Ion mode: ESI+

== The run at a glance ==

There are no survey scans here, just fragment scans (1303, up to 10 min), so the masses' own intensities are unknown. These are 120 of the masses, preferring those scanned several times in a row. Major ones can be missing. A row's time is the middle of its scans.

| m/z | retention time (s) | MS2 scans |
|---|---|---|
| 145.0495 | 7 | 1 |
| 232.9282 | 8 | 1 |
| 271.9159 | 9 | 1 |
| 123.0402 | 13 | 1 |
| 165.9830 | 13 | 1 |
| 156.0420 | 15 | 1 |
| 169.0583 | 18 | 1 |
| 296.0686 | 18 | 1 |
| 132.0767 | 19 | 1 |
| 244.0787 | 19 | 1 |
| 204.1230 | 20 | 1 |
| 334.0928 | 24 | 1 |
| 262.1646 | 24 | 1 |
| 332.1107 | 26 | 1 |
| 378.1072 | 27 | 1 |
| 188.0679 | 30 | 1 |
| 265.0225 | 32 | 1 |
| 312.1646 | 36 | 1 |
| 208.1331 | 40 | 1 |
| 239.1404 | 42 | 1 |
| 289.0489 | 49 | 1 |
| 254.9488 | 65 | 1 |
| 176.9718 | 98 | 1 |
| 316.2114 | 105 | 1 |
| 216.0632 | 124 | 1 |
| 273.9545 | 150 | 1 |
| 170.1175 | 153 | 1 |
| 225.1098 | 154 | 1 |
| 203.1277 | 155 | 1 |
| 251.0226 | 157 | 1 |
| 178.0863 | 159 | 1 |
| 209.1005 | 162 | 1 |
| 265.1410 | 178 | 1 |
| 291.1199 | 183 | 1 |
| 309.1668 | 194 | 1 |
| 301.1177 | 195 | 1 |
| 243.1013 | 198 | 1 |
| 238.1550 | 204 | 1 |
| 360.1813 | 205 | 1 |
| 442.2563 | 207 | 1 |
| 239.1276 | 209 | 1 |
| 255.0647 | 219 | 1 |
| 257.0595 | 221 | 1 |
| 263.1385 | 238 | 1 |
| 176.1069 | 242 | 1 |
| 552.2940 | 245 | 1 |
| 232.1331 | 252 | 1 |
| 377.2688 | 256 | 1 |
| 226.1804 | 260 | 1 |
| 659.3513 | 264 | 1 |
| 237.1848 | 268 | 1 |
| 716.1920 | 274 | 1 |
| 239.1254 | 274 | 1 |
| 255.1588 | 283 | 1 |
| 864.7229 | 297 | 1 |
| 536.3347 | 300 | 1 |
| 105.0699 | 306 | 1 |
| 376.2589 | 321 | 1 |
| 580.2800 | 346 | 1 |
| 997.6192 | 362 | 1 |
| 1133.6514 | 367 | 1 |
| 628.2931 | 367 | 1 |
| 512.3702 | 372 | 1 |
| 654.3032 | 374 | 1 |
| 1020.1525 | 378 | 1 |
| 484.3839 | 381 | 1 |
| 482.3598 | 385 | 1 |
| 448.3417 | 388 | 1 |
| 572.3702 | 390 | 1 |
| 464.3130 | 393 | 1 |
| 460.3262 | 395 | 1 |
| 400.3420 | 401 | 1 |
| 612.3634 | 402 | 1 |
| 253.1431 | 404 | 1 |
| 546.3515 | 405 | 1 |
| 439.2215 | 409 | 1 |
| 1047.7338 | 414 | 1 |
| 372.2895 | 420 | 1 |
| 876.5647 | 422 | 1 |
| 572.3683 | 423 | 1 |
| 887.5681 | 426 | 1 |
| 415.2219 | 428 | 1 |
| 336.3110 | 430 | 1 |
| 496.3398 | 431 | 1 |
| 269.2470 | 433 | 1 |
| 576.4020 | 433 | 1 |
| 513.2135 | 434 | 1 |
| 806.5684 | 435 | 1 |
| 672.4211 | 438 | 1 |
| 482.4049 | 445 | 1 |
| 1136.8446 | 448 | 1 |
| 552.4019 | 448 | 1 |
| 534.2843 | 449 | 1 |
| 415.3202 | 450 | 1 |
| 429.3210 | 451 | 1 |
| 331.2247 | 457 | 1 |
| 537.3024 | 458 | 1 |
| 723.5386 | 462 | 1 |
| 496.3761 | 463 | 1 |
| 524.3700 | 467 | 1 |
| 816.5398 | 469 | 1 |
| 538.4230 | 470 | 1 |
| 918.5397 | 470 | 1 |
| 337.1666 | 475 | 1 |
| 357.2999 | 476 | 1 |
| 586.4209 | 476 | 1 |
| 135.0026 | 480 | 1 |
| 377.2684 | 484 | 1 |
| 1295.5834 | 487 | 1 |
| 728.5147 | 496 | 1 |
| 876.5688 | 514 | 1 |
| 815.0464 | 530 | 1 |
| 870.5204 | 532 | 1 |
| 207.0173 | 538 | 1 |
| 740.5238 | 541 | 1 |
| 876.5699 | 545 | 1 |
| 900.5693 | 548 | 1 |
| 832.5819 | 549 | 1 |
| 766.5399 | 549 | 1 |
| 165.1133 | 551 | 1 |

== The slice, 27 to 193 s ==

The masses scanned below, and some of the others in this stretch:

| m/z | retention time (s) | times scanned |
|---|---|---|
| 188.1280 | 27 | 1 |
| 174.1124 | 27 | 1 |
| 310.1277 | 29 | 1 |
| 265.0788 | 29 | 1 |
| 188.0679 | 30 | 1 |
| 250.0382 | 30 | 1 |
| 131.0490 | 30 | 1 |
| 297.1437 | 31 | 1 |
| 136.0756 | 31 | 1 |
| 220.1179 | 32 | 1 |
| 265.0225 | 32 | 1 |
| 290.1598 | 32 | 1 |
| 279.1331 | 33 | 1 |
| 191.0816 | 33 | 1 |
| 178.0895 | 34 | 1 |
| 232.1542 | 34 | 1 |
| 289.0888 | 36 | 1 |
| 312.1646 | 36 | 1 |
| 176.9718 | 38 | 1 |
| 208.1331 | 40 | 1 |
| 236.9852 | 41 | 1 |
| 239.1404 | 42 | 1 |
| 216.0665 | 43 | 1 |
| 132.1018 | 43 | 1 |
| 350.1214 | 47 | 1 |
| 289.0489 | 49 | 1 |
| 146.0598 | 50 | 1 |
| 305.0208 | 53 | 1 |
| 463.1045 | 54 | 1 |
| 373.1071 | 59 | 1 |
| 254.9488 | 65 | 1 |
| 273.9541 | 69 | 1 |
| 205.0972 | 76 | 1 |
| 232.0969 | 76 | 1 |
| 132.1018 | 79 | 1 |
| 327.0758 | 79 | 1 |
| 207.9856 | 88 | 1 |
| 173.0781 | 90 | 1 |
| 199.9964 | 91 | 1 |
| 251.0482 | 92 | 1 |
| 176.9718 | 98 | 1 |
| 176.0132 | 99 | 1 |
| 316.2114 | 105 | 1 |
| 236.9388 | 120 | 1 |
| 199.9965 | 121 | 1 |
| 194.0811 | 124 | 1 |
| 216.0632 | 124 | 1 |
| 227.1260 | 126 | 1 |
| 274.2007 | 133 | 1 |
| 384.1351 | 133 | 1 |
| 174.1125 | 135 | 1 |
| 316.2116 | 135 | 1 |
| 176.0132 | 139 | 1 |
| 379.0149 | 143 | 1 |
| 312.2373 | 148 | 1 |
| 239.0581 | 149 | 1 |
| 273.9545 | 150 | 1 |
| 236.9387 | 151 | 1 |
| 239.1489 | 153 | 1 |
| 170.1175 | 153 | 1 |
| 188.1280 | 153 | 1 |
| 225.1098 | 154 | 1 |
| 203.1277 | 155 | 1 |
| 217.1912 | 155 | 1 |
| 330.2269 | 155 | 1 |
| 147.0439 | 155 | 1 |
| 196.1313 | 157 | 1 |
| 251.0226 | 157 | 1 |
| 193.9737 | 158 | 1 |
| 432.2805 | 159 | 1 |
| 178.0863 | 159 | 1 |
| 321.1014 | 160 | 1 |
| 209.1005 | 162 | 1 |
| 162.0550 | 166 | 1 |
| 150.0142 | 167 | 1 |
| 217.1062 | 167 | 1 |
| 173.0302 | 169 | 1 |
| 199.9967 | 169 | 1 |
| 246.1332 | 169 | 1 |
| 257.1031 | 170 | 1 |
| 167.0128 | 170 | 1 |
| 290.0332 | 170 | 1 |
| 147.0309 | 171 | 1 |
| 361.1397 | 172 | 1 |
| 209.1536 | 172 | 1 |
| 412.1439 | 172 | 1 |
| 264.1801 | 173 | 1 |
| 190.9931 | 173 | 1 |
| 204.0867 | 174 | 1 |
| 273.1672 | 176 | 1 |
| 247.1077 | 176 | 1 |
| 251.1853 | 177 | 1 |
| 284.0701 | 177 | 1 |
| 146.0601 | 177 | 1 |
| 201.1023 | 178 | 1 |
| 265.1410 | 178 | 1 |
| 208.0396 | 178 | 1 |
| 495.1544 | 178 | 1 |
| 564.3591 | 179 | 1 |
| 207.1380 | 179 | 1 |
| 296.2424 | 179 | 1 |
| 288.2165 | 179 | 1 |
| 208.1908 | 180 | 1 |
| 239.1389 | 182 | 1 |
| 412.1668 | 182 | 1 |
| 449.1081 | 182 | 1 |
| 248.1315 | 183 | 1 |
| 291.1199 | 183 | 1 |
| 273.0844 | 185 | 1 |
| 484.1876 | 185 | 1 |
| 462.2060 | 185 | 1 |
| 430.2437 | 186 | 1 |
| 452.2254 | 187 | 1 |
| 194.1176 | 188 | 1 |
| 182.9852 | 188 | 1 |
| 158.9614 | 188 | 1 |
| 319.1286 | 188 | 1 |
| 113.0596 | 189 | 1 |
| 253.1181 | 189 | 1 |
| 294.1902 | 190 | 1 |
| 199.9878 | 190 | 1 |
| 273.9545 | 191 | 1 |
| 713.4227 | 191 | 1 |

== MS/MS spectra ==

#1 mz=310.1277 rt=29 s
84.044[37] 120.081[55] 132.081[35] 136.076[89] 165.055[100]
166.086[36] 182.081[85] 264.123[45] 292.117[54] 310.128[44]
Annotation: Composition C15H20NO6+; not identified further. Likely class: Carboxylic acids and derivatives.
Peaks:
310.128 C15H20NO6+ (precursor)
292.117 C15H18NO5+ loss of H2O
264.123 C14H18NO4+ loss of CH2O2
182.081 C9H12NO3+ loss of C6H8O3
166.086 C9H12NO2+ loss of C6H8O4
165.055 C9H9O3+ loss of C6H11NO3
136.076 C8H10NO+ loss of C7H10O5
132.081 C9H10N+ loss of C6H10O6
120.081 C8H10N+ loss of C7H10O6
84.044 C4H6NO+

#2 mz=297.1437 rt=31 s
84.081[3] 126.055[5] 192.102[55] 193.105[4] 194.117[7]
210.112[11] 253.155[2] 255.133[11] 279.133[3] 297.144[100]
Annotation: C14H21N2O5+; most likely C14H20N2O5 as [M+H]+. No structure assigned. Likely class: Carboxylic acids and derivatives.
Structure candidates for C14H20N2O5 [M+H]+, most likely first:
CC(=O)NC(CCCCn1cc(O)c(=O)cc1C)C(=O)O (in silico) 0.10
CC(=O)NC(CCCCn1ccc(=O)c(O)c1C)C(=O)O (in silico) 0.05
CC(=O)NC(CCCCNCC(=O)c1ccco1)C(=O)O (in silico) 0.03
none of these 0.82
Peaks:
297.144 C14H21N2O5+ (precursor)
279.133 C14H19N2O4+ loss of H2O
255.133 C12H19N2O4+ loss of C2H2O
253.155 C13H21N2O3+ loss of CO2
210.112 C11H16NO3+ loss of C3H5NO2
194.117 C11H16NO2+ loss of C3H5NO3
192.102 C11H14NO2+ loss of C3H7NO3
126.055 C6H8NO2+ loss of C8H13NO3
84.081 C5H10N+

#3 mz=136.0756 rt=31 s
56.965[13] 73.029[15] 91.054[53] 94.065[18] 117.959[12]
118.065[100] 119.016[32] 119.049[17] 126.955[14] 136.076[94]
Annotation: Composition C8H10NO+; not identified further. Possibly formed in the source.
Peaks:
136.076 C8H10NO+ (precursor)
119.049 C8H7O+ loss of NH3
118.065 C8H8N+ loss of H2O
94.065 C6H8N+ loss of C2H2O
91.054 C7H7+ loss of CH3NO

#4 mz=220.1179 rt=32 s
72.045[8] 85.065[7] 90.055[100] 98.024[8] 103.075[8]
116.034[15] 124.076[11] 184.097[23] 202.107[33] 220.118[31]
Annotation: Level 2: pantothenic acid | C9H17NO5 | [M+H]+ | CC(C)(CO)C(O)C(=O)NCCC(=O)O. Class: Organic oxygen compounds / Organooxygen compounds.
Peaks:
220.118 C9H18NO5+ (precursor)
202.107 C9H16NO4+ loss of H2O
184.097 C9H14NO3+ loss of 2 H2O
124.076 C7H10NO+
116.034 C4H6NO3+ (piece *C(=O)NCCC(=O)O)
103.075 C5H11O2+ (piece *C(O)C(C)(C)CO)
98.024 C4H4NO2+
90.055 C3H8NO2+ loss of C6H10O3
85.065 C5H9O+ loss of C4H9NO4
72.045 C3H6NO+ loss of C6H12O4

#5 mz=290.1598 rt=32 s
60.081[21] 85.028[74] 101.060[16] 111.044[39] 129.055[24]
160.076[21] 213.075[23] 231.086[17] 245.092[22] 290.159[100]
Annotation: CAR 6:1;O2, C13H23NO6, [M+H]+; acylcarnitine by its class-specific fragments.
Peaks:
290.159 C13H24NO6+ (precursor)
231.086 C10H15O6+ loss of C3H9N
213.075 C10H13O5+
160.076 C10H10NO+
129.055 C6H9O3+ loss of C7H15NO3
111.044 C6H7O2+ loss of C7H17NO4
101.060 C5H9O2+ loss of C8H15NO4
85.028 C4H5O2+
60.081 C3H10N+

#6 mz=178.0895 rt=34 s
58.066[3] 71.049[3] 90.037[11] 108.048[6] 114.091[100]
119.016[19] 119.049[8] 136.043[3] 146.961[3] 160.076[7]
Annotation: Best ion formula, uncertain: C7H16NO2S+.
Peaks:
119.016 C4H7O2S+ loss of C3H9N
114.091 C6H12NO+ loss of CH4OS
108.048 C3H10NOS+ loss of C4H6O
90.037 C3H8NS+ loss of C4H8O2

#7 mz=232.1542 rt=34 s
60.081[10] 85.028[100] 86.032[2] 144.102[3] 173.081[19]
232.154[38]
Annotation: Level 3: CAR 4:0 | C11H21NO4 | [M+H]+.
Peaks:
232.154 C11H22NO4+ (precursor)
173.081 C8H13O4+ loss of C3H9N
85.028 C4H5O2+ loss of C7H17NO2
60.081 C3H10N+ loss of C8H12O4

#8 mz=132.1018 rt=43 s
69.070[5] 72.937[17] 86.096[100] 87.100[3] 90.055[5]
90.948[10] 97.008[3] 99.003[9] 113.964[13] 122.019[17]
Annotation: C6H14NO2+; most likely C6H13NO2 as [M+H]+. No structure assigned. Likely class: Carboxylic acids and derivatives.
Structure candidates for C6H13NO2 [M+H]+, most likely first:
Leucine, CC(C)CC(N)C(=O)O 0.29
Isoleucine, CCC(C)C(N)C(=O)O 0.12
Norleucine, CCCCC(N)C(=O)O 0.05
none of these 0.54
Peaks:
90.055 C3H8NO2+ loss of C3H6
86.096 C5H12N+ loss of CH2O2
69.070 C5H9+ loss of CH5NO2

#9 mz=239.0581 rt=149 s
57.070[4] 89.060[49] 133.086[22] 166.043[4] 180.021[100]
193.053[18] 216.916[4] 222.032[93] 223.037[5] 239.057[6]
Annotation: C11H12ClN2O2+; most likely C11H11ClN2O2 as [M+H]+. No structure assigned. This spectrum alone may not be enough to confirm it.
Structure candidates for C11H11ClN2O2 [M+H]+, most likely first:
NC(Cc1c[nH]c2cc(Cl)ccc12)C(=O)O 0.20
NC(Cc1c[nH]c2c(Cl)cccc12)C(=O)O 0.07
2-amino-3-(4-chloro-1H-indol-3-yl)propanoic acid, NC(Cc1c[nH]c2cccc(Cl)c12)C(=O)O 0.04
5-chloro-dl-tryptophan, NC(Cc1c[nH]c2ccc(Cl)cc12)C(=O)O 0.03
none of these 0.66
Peaks:
239.057 C11H12ClN2O2+ (precursor)
222.032 C11H9ClNO2+ loss of NH3
193.053 C10H10ClN2+ loss of CH2O2
180.021 C9H7ClNO+ loss of C2H5NO
166.043 C9H9ClN+ loss of C2H3NO2
57.070 C4H9+ loss of C7H3ClN2O2

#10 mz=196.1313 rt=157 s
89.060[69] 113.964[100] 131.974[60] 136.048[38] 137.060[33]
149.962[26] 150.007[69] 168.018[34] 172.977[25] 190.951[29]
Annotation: Small ions: 89.060 C4H9O2+. Often a marker: 89.060 (polyethylene glycol unit); isomers are possible. No formula scored well. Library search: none.

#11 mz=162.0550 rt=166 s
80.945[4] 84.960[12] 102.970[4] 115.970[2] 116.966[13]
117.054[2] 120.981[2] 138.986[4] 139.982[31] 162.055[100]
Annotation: Probably not a sample metabolite as such: magnesium adduct ion, MgC3H12N3OS+.

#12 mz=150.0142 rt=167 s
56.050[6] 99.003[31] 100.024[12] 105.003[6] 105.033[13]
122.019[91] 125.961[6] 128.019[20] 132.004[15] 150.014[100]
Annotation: Mass differences fit H2O to 132.004, CO to 122.019. No formula scored well. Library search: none.

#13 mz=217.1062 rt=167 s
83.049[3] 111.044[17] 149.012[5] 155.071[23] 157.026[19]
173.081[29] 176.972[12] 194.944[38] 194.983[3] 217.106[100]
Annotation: Small ions: 155.071 C8H11O3+, 111.044 C6H7O2+, 83.049 C5H7O+. No formula scored well. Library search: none.

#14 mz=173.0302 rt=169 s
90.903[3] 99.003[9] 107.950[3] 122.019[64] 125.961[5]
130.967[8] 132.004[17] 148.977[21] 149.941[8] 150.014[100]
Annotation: Likely inorganic or metal-containing ion. This scan alone may not settle the call.

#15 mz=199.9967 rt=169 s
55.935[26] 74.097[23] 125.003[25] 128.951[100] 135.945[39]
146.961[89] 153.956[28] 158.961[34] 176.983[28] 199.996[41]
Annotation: Likely inorganic or metal-containing ion.

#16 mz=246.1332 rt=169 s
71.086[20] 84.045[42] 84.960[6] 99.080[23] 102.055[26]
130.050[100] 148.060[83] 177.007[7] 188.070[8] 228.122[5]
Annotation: [M+H]+ of C11H19NO5; best candidate, uncertain: Glu-C6:0, CCCCCC(=O)NC(CCC(=O)O)C(=O)O. Likely class: Carboxylic acids and derivatives.
Structure candidates for C11H19NO5 [M+H]+, most likely first:
Glu-C6:0, CCCCCC(=O)NC(CCC(=O)O)C(=O)O 0.51
2-(3-methylpentanoylamino)pentanedioic acid, CCC(C)CC(=O)NC(CCC(=O)O)C(=O)O 0.04
none of these 0.45
Peaks:
148.060 C5H10NO4+ loss of C6H10O
130.050 C5H8NO3+ loss of C6H12O2
102.055 C4H8NO2+ loss of C7H12O3
99.080 C6H11O+ loss of C5H9NO4
84.045 C4H6NO+ loss of C7H14O4
71.086 C5H11+ loss of C6H9NO5

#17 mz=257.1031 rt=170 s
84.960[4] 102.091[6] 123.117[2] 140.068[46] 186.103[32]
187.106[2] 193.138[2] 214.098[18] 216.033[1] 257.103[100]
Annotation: Composition C13H13N4O2+; not identified further.

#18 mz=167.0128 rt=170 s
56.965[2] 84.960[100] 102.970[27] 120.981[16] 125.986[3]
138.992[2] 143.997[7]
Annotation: Likely inorganic or metal-containing ion.

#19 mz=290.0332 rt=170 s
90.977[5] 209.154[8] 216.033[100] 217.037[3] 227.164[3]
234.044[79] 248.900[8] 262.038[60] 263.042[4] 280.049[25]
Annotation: Probably not a sample metabolite as such: calcium adduct ion, CaC12H12NO5+.

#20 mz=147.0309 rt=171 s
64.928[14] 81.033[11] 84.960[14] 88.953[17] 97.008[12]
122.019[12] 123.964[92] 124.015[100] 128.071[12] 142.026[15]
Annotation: Small ions: 81.033 C5H5O+. No formula scored well. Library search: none.

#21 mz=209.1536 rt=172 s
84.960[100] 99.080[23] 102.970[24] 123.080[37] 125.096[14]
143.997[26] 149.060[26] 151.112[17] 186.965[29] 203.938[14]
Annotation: C13H21O2+; most likely C13H20O2 as [M+H]+. No structure assigned. Much of the strong signal is not assigned to this ion.

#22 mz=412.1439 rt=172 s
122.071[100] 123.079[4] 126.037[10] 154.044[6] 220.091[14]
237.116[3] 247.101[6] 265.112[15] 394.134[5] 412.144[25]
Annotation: Small ions: 122.071 C6H8N3+. Ranked ion formulas (unconfirmed): C20H22N5O3S+, score 0.49. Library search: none.

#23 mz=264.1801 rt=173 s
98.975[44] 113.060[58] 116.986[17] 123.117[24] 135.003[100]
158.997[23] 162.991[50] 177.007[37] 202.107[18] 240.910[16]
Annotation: Best ion formula, uncertain: C12H26NO5+. This scan alone may not settle the call. Much of the strong signal is not assigned to this ion.

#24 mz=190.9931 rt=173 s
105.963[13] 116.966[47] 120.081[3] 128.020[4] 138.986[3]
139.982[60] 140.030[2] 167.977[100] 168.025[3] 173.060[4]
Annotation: Likely inorganic or metal-containing ion.

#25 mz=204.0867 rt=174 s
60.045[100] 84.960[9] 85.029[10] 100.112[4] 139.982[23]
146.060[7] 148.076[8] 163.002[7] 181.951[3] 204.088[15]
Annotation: Best ion formula, uncertain: C8H14NO5+. This spectrum alone may not be enough to confirm it.
Peaks:
204.088 C8H14NO5+ (precursor)
85.029 C4H5O2+ loss of C4H9NO3
60.045 C2H6NO+ loss of C6H8O4

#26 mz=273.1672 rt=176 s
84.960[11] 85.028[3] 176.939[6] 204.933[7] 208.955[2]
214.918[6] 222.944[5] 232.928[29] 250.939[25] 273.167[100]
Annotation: Composition C12H26NaO5+; not identified further. Another ion of the same compound would help confirm this.

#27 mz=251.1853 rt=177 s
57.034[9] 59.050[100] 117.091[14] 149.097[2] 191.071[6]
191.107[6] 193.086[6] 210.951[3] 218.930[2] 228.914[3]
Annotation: Tentatively Tetrapropylene glycol, CC(O)COC(C)COC(C)COC(C)CO or a related isomer (C12H26O5, [M+H]+). Likely class: Organooxygen compounds.
Structure candidates for C12H26O5 [M+H]+, most likely first:
Tetrapropylene glycol, CC(O)COC(C)COC(C)COC(C)CO 0.32
CC(O)COCC(C)OC(C)COCC(C)O 0.07
1-[2-[2-(2-hydroxypropoxy)propoxy]propoxy]propan-2-ol, CC(O)COCC(C)OCC(C)OCC(C)O 0.06
3-[3-[3-(3-hydroxypropoxy)propoxy]propoxy]propan-1-ol, OCCCOCCCOCCCOCCCO 0.04
none of these 0.51
Peaks:
117.091 C6H13O2+ loss of C6H14O3
59.050 C3H7O+ loss of C9H20O4
57.034 C3H5O+

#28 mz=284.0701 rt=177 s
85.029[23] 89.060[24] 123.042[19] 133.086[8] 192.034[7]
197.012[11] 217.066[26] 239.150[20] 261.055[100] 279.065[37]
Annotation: Best ion formula, uncertain: C11H14N3O4S+. This spectrum alone may not be enough to confirm it. Much of the strong signal is not assigned to this ion.

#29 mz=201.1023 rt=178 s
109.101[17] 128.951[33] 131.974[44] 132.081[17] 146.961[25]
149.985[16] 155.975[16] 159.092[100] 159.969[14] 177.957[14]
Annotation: Best ion formula, uncertain: C12H13N2O+. Much of the strong signal is not assigned to this ion.

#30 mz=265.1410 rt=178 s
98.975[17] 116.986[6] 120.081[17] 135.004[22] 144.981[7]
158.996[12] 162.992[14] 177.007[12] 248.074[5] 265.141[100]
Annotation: Small ions: 120.081 C8H10N+. Often a marker: 120.081 (phenylalanine immonium); isomers are possible. No formula scored well. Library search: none.

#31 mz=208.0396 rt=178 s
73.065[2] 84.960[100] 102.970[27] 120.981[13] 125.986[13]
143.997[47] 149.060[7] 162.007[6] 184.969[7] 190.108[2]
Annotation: Probably not a sample metabolite as such: calcium adduct ion, CaC7H10N3O2+.

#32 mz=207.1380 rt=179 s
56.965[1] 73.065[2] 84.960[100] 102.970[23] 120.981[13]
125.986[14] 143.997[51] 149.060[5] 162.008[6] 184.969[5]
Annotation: Best ion formula, uncertain: C13H19O2+. Another ion of the same compound would help confirm this. Much of the strong signal is not assigned to this ion.

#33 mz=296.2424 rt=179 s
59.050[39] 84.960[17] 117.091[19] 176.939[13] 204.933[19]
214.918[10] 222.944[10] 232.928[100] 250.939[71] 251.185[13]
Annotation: C14H34NO5+; most likely C14H30O5 as [M+NH4]+. No structure assigned. Much of the strong signal is not assigned to this ion.

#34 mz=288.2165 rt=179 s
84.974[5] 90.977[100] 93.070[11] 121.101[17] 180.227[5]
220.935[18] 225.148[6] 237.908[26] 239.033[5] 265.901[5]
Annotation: Likely inorganic or metal-containing ion.

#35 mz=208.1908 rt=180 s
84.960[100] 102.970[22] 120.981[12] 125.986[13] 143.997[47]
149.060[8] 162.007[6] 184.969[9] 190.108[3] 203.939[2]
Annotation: Best ion formula, uncertain: C10H26NO3+. This spectrum alone may not be enough to confirm it. Much of the strong signal is not assigned to this ion.

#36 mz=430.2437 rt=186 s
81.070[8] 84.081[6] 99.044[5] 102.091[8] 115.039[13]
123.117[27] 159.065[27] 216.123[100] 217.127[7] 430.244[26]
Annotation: Likely COC(=O)CCC(=O)OCCN1C(C)(C)CC(OC(=O)CCC(=O)OC)CC1(C)C (C21H35NO8, [M+H]+). Likely class: Carboxylic acids and derivatives.
Structure candidates for C21H35NO8 [M+H]+, most likely first:
COC(=O)CCC(=O)OCCN1C(C)(C)CC(OC(=O)CCC(=O)OC)CC1(C)C 0.78
none of these 0.22
Peaks:
430.244 C21H36NO8+ (precursor)
216.123 C10H18NO4+
159.065 C7H11O4+ (piece *CCOC(=O)CCC(=O)OC)
123.117 C9H15+
115.039 C5H7O3+ (piece *C(=O)CCC(=O)OC)
102.091 C5H12NO+
99.044 C5H7O2+
84.081 C5H10N+ tetrahydropyridinium (piperidine type)
81.070 C6H9+

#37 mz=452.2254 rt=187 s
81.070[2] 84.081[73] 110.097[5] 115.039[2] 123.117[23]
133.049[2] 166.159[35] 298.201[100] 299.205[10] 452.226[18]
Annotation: Elutes with scan 36, and the two masses fit one molecule, C21H35NO8, as [M+H]+ there and [M+Na]+ here. [M+Na]+ of C21H35NO8; best candidate, uncertain: COC(=O)CCC(=O)OCCN1C(C)(C)CC(OC(=O)CCC(=O)OC)CC1(C)C.
Structure candidates for C21H35NO8 [M+Na]+, most likely first:
COC(=O)CCC(=O)OCCN1C(C)(C)CC(OC(=O)CCC(=O)OC)CC1(C)C 0.52
none of these 0.48
Peaks:
452.226 C21H35NNaO8+ (precursor)
298.201 C16H28NO4+ loss of C5H7NaO4
166.159 C11H20N+
123.117 C9H15+
110.097 C7H12N+
84.081 C5H10N+

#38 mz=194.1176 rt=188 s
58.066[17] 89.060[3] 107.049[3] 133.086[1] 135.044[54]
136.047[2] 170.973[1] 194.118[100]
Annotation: [M]+ of C11H16NO2; best candidate, uncertain: (4-carboxyphenyl)methyl-trimethylazanium, C[N+](C)(C)Cc1ccc(C(=O)O)cc1.
Structure candidates for C11H16NO2 [M]+, most likely first:
(4-carboxyphenyl)methyl-trimethylazanium, C[N+](C)(C)Cc1ccc(C(=O)O)cc1 0.58
(3-carboxyphenyl)methyl-trimethylazanium, C[N+](C)(C)Cc1cccc(C(=O)O)c1 0.06
none of these 0.36
Peaks:
194.118 C11H16NO2+ (precursor)
135.044 C8H7O2+ loss of C3H9N
107.049 C7H7O+ loss of C4H9NO
58.066 C3H8N+ loss of C8H8O2

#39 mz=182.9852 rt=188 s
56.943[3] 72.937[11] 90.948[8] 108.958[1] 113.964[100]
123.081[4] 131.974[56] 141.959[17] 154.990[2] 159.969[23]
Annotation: Likely inorganic or metal-containing ion.

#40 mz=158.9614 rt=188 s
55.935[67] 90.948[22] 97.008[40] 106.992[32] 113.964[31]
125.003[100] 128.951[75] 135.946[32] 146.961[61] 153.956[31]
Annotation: Likely salt cluster ion.

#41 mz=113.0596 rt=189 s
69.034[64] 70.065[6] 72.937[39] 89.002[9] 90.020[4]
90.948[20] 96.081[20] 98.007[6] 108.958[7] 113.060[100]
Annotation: Composition C6H9O2+; not identified further.

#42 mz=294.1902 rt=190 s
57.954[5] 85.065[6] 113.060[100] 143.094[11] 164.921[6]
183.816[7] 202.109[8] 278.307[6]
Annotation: Best ion formula, uncertain: C13H28NO6+. This scan alone may not settle the call.
Structure candidates for C13H24O6 [M+NH4]+, most likely first:
C=C(C)C(=O)OCCOCCOCCOCCOC 0.11
none of these 0.89
Peaks:
113.060 C6H9O2+
85.065 C5H9O+

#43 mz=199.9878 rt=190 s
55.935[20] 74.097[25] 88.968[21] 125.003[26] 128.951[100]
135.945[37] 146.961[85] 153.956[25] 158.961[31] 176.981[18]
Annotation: Likely inorganic or metal-containing ion.

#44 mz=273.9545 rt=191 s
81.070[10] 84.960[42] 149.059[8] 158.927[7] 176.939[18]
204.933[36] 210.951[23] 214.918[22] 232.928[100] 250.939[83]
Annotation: Likely inorganic or metal-containing ion.

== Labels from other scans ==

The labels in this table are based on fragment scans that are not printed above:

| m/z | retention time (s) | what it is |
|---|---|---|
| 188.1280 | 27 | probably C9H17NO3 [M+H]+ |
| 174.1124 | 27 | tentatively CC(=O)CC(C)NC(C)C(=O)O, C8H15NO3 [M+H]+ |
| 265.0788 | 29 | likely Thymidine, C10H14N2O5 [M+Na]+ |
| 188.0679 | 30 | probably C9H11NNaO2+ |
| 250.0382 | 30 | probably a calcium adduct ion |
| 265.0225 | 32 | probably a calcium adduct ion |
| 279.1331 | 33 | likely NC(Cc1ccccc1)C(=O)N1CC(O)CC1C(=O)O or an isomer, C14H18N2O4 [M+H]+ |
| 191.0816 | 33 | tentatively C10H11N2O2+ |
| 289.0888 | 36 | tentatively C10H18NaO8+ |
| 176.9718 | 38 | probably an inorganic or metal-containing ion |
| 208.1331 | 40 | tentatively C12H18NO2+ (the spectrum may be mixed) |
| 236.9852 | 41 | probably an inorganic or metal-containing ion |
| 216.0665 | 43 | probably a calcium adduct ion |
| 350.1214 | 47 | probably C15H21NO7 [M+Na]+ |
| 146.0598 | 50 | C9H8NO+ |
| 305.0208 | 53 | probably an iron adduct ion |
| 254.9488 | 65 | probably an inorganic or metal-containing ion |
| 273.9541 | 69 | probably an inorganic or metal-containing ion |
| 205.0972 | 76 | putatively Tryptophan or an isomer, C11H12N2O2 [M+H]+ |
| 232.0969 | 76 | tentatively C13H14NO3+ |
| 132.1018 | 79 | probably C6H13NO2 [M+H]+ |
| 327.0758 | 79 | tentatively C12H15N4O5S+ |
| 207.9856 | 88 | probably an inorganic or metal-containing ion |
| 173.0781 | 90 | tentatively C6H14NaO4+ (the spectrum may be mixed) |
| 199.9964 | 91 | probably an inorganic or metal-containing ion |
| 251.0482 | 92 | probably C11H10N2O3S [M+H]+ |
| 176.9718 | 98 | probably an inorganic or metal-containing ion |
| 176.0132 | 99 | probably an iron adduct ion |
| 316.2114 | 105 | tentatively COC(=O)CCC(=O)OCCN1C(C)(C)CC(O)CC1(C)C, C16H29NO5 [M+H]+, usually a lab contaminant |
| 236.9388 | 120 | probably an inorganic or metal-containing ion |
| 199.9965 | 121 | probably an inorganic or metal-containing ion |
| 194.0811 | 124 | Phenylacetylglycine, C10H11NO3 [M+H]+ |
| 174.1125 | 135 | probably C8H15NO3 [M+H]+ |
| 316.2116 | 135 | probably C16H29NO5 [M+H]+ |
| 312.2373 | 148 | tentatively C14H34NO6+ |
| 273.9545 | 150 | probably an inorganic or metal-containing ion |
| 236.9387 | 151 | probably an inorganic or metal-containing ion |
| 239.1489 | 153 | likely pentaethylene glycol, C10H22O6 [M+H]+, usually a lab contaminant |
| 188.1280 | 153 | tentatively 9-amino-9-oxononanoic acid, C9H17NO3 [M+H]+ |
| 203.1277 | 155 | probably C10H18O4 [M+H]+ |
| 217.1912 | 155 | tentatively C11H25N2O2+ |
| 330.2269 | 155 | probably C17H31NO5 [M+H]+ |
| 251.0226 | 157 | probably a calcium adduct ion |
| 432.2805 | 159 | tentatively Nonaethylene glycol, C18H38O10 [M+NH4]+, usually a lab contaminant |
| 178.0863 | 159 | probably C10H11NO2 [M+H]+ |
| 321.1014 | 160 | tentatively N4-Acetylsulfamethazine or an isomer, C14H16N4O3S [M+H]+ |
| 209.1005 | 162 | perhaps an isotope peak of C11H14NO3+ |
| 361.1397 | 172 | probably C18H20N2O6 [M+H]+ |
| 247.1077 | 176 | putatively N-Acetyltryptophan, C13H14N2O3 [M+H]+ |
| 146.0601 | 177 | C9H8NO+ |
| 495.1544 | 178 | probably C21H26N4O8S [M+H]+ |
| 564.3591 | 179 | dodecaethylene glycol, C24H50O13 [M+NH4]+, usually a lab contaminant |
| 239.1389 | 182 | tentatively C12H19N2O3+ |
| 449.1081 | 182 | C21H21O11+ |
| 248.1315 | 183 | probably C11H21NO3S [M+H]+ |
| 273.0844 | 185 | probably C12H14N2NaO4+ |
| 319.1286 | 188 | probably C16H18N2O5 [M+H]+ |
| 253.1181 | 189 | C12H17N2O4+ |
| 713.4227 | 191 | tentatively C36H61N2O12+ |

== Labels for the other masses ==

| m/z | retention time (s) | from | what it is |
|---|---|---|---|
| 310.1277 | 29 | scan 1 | C15H20NO6+ |
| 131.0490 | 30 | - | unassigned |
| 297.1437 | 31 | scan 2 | probably C14H20N2O5 [M+H]+ |
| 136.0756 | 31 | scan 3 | C8H10NO+ |
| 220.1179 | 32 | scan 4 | putatively pantothenic acid, C9H17NO5 [M+H]+ |
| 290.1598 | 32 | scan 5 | CAR 6:1;O2, C13H23NO6 [M+H]+ |
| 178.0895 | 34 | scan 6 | tentatively C7H16NO2S+ |
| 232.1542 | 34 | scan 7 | CAR 4:0, C11H21NO4 [M+H]+ |
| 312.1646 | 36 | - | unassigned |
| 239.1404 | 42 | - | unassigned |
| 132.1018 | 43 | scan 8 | probably C6H13NO2 [M+H]+ |
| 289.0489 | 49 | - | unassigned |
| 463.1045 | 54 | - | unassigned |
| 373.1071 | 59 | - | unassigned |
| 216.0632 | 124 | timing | probably [M+Na]+ of the molecule that gives 194.0811 (Phenylacetylglycine) |
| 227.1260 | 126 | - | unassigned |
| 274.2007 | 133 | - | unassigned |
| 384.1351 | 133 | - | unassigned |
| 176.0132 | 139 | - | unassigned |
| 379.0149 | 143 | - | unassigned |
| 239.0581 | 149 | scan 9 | probably C11H11ClN2O2 [M+H]+ |
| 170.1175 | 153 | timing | probably [M+H-H2O]+ of the molecule that gives 188.1280 (tentatively 9-amino-9-oxononanoic acid) |
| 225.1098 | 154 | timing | probably [M+Na]+ of the molecule that gives 203.1277 (C10H18O4) |
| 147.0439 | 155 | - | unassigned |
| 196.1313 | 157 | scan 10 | unassigned |
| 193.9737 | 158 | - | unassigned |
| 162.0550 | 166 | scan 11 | probably a magnesium adduct ion |
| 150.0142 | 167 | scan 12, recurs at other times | unassigned (perhaps background, or a peak's tail) |
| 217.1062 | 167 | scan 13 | unassigned |
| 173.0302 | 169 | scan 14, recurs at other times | probably an inorganic or metal-containing ion (perhaps background, or a peak's tail) |
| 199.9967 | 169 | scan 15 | probably an inorganic or metal-containing ion |
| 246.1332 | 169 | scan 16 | tentatively Glu-C6:0, C11H19NO5 [M+H]+ |
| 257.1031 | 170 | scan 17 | probably C13H13N4O2+ |
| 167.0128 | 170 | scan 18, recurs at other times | probably an inorganic or metal-containing ion (perhaps background, or a peak's tail) |
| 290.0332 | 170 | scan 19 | probably a calcium adduct ion |
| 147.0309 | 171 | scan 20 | unassigned |
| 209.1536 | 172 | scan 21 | probably C13H20O2 [M+H]+ (the spectrum may be mixed) |
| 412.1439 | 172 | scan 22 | unassigned |
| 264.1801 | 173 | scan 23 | tentatively C12H26NO5+ (the spectrum may be mixed) |
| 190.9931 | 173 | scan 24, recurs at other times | probably an inorganic or metal-containing ion (perhaps background, or a peak's tail) |
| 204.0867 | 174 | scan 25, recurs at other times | tentatively C8H14NO5+ (perhaps background, or a peak's tail) |
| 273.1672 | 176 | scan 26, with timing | probably [M+Na]+ of the molecule that gives 251.1853 (tentatively Tetrapropylene glycol or an isomer), usually a lab contaminant |
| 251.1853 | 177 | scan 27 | tentatively Tetrapropylene glycol or an isomer, C12H26O5 [M+H]+, usually a lab contaminant |
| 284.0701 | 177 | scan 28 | tentatively C11H14N3O4S+ (the spectrum may be mixed) |
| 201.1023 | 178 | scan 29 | tentatively C12H13N2O+ (the spectrum may be mixed) |
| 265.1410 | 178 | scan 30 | unassigned |
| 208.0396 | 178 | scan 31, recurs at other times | probably a calcium adduct ion (perhaps background, or a peak's tail) |
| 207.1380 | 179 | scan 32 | tentatively C13H19O2+ (the spectrum may be mixed) |
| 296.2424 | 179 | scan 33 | probably C14H30O5 [M+NH4]+ (the spectrum may be mixed) |
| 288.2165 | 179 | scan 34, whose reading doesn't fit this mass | unassigned |
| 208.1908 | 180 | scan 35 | tentatively C10H26NO3+ (the spectrum may be mixed) |
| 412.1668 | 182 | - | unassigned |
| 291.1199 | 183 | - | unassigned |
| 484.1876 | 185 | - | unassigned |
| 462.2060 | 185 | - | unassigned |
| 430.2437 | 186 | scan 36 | likely COC(=O)CCC(=O)OCCN1C(C)(C)CC(OC(=O)CCC(=O)OC)CC1(C)C, C21H35NO8 [M+H]+, usually a lab contaminant |
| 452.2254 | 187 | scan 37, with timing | probably [M+Na]+ of the molecule that gives 430.2437 (C21H35NO8), usually a lab contaminant |
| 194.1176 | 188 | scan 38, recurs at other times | tentatively (4-carboxyphenyl)methyl-trimethylazanium, C11H16NO2 [M]+, usually a lab contaminant (perhaps background, or a peak's tail) |
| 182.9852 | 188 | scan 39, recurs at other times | probably an inorganic or metal-containing ion (perhaps background, or a peak's tail) |
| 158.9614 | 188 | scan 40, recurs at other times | probably a salt cluster ion (perhaps background, or a peak's tail) |
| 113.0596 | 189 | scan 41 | probably C6H9O2+ |
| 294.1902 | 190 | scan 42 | tentatively C13H28NO6+ |
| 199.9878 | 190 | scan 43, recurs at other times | probably an inorganic or metal-containing ion (perhaps background, or a peak's tail) |
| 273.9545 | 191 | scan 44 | probably an inorganic or metal-containing ion |

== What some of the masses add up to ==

- At 124 s, 2 masses probably come from one molecule, Phenylacetylglycine (C10H11NO3): 194.0811 [M+H]+ and 216.0632 [M+Na]+.
- At 153 s, 2 masses probably come from one molecule, tentatively 9-amino-9-oxononanoic acid (C9H17NO3): 188.1280 [M+H]+ and 170.1175 [M+H-H2O]+.
- At 155 s, 2 masses probably come from one molecule, C10H18O4: 203.1277 [M+H]+ and 225.1098 [M+Na]+.
- At 177 s, 2 masses probably come from one molecule, tentatively Tetrapropylene glycol or an isomer (C12H26O5), usually a lab contaminant: 251.1853 [M+H]+ and 273.1672 [M+Na]+.
- At 186 s, 2 masses probably come from one molecule, likely COC(=O)CCC(=O)OCCN1C(C)(C)CC(OC(=O)CCC(=O)OC)CC1(C)C (C21H35NO8), usually a lab contaminant: 430.2437 [M+H]+ and 452.2254 [M+Na]+.